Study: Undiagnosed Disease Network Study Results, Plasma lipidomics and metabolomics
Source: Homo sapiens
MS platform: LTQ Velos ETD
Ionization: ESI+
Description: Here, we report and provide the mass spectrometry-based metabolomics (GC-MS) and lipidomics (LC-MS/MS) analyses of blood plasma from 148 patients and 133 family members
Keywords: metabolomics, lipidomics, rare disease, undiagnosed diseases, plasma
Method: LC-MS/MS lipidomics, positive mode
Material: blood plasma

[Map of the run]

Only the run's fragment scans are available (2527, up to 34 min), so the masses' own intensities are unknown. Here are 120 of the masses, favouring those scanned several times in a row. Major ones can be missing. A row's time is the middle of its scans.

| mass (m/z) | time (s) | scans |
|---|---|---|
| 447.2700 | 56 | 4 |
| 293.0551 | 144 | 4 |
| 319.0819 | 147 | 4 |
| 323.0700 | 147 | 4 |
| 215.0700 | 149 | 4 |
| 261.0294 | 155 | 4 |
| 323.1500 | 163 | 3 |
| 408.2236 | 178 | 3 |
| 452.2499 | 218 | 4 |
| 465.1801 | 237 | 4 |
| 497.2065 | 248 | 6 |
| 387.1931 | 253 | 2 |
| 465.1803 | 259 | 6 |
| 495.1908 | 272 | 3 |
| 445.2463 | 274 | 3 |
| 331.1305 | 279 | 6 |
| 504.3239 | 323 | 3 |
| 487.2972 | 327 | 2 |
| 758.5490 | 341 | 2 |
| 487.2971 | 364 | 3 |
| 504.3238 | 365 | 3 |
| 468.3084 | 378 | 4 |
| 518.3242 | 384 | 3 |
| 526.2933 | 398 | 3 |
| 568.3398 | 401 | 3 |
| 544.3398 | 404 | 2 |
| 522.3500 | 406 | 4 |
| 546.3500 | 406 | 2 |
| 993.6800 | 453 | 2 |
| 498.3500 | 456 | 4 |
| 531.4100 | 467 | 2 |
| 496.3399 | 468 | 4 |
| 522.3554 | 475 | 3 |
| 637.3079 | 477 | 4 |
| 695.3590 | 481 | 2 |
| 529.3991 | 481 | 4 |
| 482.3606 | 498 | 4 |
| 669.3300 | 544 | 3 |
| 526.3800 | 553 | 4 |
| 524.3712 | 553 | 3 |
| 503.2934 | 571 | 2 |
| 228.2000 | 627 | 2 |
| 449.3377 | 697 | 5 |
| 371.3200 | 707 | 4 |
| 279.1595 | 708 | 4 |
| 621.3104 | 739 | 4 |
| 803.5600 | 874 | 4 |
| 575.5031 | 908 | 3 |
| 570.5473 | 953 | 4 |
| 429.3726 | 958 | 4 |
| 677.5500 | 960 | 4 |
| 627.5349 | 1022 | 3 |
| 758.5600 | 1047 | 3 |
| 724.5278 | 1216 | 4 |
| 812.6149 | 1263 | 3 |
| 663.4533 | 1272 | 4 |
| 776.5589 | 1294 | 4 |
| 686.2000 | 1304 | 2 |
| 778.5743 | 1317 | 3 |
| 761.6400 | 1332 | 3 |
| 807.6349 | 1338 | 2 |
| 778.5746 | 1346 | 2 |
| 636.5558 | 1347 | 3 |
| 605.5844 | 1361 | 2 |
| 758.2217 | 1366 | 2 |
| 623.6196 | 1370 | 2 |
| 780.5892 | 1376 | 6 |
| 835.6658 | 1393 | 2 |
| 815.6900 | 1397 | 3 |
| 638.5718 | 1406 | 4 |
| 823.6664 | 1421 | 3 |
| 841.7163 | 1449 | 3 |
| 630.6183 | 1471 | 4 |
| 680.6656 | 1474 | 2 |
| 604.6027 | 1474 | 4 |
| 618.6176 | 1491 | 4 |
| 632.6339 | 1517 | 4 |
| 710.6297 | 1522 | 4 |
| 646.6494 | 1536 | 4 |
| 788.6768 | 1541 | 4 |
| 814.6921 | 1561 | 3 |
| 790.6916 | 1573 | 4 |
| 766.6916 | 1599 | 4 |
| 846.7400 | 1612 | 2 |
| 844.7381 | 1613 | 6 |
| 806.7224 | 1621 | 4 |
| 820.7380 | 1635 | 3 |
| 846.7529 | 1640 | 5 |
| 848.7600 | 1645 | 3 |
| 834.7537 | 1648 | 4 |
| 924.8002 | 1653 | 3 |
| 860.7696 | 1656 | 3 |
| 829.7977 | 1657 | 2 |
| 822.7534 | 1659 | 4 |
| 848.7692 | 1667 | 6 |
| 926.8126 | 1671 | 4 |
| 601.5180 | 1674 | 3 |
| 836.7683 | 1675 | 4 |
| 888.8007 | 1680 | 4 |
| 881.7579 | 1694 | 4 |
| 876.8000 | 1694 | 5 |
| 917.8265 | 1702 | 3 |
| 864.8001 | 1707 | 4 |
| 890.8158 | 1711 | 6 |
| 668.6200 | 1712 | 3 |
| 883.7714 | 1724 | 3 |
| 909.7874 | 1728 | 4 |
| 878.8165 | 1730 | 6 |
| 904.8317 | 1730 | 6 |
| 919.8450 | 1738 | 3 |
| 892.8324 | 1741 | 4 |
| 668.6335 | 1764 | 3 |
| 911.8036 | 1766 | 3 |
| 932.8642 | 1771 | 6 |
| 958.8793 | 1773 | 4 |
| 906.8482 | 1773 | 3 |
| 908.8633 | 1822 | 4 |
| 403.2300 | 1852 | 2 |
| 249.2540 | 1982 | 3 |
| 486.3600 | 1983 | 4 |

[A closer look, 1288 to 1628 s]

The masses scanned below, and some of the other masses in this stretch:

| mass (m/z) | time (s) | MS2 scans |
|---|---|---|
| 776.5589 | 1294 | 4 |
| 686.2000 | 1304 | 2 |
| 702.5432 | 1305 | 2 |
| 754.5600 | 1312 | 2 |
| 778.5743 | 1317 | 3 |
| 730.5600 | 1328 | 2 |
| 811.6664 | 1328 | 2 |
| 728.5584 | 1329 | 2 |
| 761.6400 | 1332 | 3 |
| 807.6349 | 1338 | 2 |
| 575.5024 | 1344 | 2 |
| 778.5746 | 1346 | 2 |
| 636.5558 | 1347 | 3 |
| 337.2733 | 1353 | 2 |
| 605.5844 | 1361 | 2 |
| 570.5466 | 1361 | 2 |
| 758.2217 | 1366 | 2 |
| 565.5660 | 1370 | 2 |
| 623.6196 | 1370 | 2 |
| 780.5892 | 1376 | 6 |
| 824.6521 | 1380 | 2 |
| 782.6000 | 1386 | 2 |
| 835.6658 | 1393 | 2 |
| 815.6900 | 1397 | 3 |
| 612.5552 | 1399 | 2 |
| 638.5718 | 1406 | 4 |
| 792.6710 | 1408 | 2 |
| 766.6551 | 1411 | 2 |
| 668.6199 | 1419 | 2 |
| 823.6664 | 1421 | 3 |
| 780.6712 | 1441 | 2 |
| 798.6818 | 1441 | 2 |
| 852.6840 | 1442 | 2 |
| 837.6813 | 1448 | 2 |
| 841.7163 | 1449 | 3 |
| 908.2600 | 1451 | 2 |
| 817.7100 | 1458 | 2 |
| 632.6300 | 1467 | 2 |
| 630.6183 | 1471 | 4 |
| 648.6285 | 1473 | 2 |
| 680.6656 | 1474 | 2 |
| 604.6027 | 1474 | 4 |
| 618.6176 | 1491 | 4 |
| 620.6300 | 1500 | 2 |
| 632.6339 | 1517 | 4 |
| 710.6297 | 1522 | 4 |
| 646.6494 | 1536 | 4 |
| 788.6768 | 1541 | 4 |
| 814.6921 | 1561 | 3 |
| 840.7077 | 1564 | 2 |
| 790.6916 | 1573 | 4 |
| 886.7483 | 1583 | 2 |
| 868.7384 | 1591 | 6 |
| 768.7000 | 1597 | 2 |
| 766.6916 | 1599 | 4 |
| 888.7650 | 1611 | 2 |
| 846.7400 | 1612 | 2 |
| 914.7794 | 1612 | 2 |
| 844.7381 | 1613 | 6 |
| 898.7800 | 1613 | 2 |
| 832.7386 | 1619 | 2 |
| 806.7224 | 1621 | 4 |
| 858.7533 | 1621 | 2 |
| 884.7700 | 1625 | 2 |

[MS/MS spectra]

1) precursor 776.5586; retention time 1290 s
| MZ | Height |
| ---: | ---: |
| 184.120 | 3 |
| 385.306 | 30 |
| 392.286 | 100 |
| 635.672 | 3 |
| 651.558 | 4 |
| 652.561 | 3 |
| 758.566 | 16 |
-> Tentatively the lipid PE 40:5 (C45H80NO8P, [M+H-H2O]+). Estimated probability 0.57.

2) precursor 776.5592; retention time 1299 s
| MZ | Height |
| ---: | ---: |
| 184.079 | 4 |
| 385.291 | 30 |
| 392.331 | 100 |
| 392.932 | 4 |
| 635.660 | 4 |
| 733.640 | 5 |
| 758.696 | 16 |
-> C45H79NO7P+; most likely C45H78NO7P as [M+H]+. No structure assigned. Estimated probability 0.73. Likely class: Glycerophospholipids. A better scan would help confirm this.
Assigned peaks:
  392.331 C28H42N+

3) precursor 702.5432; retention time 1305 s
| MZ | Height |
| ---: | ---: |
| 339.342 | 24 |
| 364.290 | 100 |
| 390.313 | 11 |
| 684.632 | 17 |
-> Tentatively the lipid PE 34:0 (C39H78NO8P, [M+H-H2O]+). Estimated probability 0.65.
Assigned peaks:
  390.313 C21H45NO3P+

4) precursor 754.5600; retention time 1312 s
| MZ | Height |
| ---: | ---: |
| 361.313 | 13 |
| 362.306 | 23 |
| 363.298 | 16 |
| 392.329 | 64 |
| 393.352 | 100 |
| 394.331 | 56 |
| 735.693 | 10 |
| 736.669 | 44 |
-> Formula candidates: C46H76NO7+ 0.43.

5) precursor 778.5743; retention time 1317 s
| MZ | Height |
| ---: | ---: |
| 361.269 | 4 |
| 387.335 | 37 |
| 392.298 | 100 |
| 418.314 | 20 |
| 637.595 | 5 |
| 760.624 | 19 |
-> Tentative composition C45H81NO7P+. A better scan would help confirm this.

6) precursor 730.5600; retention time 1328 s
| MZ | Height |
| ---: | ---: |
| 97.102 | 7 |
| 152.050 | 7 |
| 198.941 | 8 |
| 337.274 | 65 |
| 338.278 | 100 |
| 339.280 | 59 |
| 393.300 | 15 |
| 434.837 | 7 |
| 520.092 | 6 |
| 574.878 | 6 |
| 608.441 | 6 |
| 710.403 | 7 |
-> Small ions: 152.050 C11H6N+, 97.102 C7H13+.

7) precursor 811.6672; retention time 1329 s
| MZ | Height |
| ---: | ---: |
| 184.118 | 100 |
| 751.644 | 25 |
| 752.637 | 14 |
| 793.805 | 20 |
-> Composition C47H92N2O6P+; not identified further. A better scan would help confirm this. Some main peaks are unassigned, so the spectrum may be mixed.

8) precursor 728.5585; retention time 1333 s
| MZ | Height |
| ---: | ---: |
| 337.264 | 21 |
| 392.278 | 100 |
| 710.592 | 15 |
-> Tentative composition C41H79NO7P+.

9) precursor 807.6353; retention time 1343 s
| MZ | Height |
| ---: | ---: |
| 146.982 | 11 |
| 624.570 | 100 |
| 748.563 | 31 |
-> Tentatively the lipid SM 40:2;O2 (C45H89N2O6P, [M+Na]+). Estimated probability 0.51.
Assigned peaks:
  146.982 C2H5NaO4P+
  748.563 C42H80NNaO6P+ (loss of C3H9N)

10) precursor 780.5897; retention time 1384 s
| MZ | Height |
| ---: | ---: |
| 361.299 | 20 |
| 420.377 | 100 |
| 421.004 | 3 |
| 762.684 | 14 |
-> Tentative composition C45H83NO7P+. Estimated probability 0.74.
Assigned peaks:
  361.299 C23H39NO2+•

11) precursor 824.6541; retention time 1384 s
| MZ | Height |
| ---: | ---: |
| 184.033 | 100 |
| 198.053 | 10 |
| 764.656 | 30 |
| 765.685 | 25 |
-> Tentative composition C48H91NO7P+. A better scan would help confirm this.

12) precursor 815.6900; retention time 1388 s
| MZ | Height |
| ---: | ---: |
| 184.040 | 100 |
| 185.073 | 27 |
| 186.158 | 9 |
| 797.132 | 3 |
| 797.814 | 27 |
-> Tentatively the lipid SM 42:2;O2 (C47H93N2O6P, [M+H]+). What was isolated is the M+2 isotope of that ion. Estimated probability 0.56.

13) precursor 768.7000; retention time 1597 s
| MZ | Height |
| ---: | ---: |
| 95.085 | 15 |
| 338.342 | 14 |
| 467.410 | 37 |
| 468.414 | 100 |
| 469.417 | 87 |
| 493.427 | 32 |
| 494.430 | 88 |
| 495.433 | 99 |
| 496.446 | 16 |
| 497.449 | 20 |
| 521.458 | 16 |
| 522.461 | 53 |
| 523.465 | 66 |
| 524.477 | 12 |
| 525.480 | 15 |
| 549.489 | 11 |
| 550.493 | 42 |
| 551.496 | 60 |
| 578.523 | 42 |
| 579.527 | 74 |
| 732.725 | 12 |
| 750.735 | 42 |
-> Tentative composition C47H92NO6+. What was isolated is the M+2 isotope of that ion.

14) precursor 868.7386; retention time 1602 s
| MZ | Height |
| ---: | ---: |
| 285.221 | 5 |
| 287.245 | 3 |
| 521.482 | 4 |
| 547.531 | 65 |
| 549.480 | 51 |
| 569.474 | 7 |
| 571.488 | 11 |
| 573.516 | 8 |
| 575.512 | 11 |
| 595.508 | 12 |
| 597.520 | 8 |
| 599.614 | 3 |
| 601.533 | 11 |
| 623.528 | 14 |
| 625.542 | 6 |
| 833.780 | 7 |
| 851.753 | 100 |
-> Tentative composition C55H98NO6+.

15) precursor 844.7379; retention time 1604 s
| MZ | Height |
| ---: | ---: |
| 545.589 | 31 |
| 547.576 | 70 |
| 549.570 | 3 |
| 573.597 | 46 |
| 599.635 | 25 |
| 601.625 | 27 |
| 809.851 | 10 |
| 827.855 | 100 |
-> Tentative composition C53H98NO6+.

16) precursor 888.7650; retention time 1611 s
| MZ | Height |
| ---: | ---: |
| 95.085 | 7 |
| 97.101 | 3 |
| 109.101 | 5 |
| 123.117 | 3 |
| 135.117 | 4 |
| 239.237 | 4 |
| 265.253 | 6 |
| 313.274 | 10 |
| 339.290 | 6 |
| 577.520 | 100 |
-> Tentative composition C55H102NO7+.
Assigned peaks:
  95.085 C7H11+
  109.101 C8H13+
  135.117 C10H15+
  239.237 C16H31O+
  265.253 C18H33O+
  313.274 C19H37O3+
  339.290 C21H39O3+
  577.520 C37H69O4+

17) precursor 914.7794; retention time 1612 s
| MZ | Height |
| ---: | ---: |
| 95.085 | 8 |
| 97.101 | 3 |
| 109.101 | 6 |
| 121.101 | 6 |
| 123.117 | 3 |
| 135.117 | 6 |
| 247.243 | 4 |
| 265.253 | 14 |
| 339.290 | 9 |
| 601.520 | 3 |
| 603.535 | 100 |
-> Tentative composition C57H104NO7+.
Assigned peaks:
  95.085 C7H11+
  109.101 C8H13+
  121.101 C9H13+
  135.117 C10H15+
  265.253 C18H33O+
  339.290 C21H39O3+
  603.535 C39H71O4+

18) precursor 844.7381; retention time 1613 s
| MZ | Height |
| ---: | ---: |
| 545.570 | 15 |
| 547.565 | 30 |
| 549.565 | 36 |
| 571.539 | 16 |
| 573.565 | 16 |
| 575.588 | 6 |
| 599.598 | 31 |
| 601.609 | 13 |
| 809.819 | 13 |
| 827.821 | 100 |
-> Tentative composition C53H98NO6+.

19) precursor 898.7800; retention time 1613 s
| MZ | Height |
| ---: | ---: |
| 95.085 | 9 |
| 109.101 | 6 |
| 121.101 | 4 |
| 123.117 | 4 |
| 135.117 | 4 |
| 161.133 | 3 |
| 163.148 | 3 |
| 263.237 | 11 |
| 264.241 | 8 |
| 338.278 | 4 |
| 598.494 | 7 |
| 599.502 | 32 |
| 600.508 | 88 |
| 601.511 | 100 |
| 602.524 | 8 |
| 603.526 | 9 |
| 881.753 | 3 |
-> Tentative composition C57H102NO6+. What was isolated is the M+2 isotope of that ion.

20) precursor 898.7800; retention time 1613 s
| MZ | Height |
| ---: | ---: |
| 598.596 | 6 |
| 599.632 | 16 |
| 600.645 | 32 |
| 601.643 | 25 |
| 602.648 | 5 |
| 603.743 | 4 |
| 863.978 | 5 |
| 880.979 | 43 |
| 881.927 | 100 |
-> Tentative composition C57H102NO6+. What was isolated is the M+2 isotope of that ion.

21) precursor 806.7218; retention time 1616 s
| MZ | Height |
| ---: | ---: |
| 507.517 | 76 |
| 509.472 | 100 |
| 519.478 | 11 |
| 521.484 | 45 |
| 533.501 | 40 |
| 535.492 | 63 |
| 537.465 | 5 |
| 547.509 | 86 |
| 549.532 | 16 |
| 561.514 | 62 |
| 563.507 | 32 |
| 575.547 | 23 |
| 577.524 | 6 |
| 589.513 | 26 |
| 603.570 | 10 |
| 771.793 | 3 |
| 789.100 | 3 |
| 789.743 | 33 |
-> Tentative composition C50H96NO6+.

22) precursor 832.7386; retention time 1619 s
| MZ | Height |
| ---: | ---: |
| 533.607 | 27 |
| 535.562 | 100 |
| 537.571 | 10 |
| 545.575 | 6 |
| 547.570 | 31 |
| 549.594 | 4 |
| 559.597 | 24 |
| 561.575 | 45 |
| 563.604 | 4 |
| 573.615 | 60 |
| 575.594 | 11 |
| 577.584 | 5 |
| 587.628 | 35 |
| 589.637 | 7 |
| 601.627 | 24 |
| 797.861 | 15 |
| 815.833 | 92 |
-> Tentative composition C52H98NO6+.

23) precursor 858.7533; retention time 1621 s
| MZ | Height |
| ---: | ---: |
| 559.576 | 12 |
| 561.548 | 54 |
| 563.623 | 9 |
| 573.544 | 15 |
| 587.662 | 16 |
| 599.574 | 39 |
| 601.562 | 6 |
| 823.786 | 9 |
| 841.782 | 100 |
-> Composition C54H100NO6+; not identified further. A better scan would help confirm this.

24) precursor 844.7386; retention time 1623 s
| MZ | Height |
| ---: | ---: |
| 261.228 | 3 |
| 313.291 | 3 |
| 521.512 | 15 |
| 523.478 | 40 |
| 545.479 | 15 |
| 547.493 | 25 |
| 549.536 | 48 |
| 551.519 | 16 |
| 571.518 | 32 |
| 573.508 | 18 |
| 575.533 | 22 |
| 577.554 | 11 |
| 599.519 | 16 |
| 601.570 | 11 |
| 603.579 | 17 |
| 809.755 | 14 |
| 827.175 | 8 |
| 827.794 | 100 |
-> Tentative composition C53H98NO6+.

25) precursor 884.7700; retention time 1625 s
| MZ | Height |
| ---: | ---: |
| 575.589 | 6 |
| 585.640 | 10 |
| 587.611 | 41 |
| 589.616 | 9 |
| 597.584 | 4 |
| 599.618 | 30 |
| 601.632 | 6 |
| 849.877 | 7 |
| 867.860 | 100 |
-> Tentative composition C56H102NO6+. Some main peaks are unassigned, so the spectrum may be mixed.

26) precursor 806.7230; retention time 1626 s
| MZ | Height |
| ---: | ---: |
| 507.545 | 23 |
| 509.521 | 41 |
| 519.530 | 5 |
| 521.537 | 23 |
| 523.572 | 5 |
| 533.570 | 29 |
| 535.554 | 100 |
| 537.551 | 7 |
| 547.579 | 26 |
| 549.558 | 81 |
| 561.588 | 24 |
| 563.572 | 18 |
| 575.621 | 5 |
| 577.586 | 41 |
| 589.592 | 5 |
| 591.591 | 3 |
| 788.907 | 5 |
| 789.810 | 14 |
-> Composition C50H96NO6+; not identified further. A better scan would help confirm this.

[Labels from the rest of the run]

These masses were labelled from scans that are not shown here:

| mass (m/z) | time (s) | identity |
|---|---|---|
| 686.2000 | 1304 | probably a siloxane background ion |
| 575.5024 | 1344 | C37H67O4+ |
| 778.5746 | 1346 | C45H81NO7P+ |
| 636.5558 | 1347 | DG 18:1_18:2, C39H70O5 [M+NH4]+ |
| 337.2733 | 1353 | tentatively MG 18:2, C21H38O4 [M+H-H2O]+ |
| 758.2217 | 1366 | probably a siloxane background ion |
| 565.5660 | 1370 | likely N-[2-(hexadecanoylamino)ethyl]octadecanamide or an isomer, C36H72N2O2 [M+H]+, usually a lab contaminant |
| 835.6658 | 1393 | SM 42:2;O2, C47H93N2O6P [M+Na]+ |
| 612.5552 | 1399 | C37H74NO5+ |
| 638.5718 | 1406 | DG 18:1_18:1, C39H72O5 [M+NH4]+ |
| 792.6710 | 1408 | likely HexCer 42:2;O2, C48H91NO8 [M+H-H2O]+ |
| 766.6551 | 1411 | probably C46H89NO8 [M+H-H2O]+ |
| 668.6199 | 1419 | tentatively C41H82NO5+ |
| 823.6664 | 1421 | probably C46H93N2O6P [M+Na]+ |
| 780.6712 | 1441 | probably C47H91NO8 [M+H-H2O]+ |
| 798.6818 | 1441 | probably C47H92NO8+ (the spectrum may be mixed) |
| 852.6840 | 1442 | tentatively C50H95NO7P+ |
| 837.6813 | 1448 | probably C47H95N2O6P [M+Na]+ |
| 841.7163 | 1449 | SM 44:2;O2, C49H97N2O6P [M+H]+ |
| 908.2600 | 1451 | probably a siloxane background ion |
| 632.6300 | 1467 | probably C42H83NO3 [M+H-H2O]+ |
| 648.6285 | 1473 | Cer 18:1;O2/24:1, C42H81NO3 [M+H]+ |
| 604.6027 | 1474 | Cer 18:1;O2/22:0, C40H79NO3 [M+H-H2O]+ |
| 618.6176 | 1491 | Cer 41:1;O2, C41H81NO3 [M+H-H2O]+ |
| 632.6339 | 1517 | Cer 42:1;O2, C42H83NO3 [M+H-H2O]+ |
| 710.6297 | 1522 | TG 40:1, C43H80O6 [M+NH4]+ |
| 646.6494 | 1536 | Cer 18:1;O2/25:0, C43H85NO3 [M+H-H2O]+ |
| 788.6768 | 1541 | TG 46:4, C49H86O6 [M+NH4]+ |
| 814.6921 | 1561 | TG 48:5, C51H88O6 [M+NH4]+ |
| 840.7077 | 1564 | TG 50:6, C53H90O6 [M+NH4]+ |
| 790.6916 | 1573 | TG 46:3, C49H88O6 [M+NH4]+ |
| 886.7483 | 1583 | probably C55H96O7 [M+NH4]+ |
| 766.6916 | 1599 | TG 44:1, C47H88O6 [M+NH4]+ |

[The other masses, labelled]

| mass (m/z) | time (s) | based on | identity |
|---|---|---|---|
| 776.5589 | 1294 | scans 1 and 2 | tentatively PE 40:5, C45H80NO8P [M+H-H2O]+ |
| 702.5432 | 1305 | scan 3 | tentatively PE 34:0, C39H78NO8P [M+H-H2O]+ |
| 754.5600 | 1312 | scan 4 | unknown |
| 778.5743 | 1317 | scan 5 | tentatively C45H81NO7P+ |
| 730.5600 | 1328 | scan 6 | unknown |
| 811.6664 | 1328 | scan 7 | probably C47H92N2O6P+ (the spectrum may be mixed) |
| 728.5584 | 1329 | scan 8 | tentatively C41H79NO7P+ |
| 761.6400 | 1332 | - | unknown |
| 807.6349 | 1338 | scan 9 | tentatively SM 40:2;O2, C45H89N2O6P [M+Na]+ |
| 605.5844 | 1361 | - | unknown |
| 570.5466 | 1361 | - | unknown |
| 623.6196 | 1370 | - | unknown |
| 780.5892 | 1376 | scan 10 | tentatively C45H83NO7P+ |
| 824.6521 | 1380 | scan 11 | tentatively C48H91NO7P+ |
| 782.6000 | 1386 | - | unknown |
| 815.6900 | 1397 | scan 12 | perhaps an isotope peak of C47H94N2O6P+ |
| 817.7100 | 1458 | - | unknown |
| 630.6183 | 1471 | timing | probably [M+H-H2O]+ of the molecule that gives 648.6285 (Cer 18:1;O2/24:1) |
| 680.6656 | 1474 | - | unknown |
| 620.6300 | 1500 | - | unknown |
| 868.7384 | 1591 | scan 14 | tentatively C55H98NO6+ |
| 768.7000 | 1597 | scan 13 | perhaps an isotope peak of C47H92NO6+ |
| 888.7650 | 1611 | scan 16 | tentatively C55H102NO7+ |
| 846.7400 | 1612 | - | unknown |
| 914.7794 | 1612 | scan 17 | tentatively C57H104NO7+ |
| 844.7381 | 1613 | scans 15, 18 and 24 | tentatively C53H98NO6+ |
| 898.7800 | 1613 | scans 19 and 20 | perhaps an isotope peak of C57H102NO6+ |
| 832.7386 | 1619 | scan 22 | tentatively C52H98NO6+ |
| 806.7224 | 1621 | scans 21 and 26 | tentatively C50H96NO6+ |
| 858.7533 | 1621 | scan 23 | probably C54H100NO6+ |
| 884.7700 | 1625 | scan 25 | tentatively C56H102NO6+ (the spectrum may be mixed) |

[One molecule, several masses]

- At 1473 s, 2 masses probably come from one molecule, Cer 18:1;O2/24:1 (C42H81NO3): 648.6285 [M+H]+ and 630.6183 [M+H-H2O]+.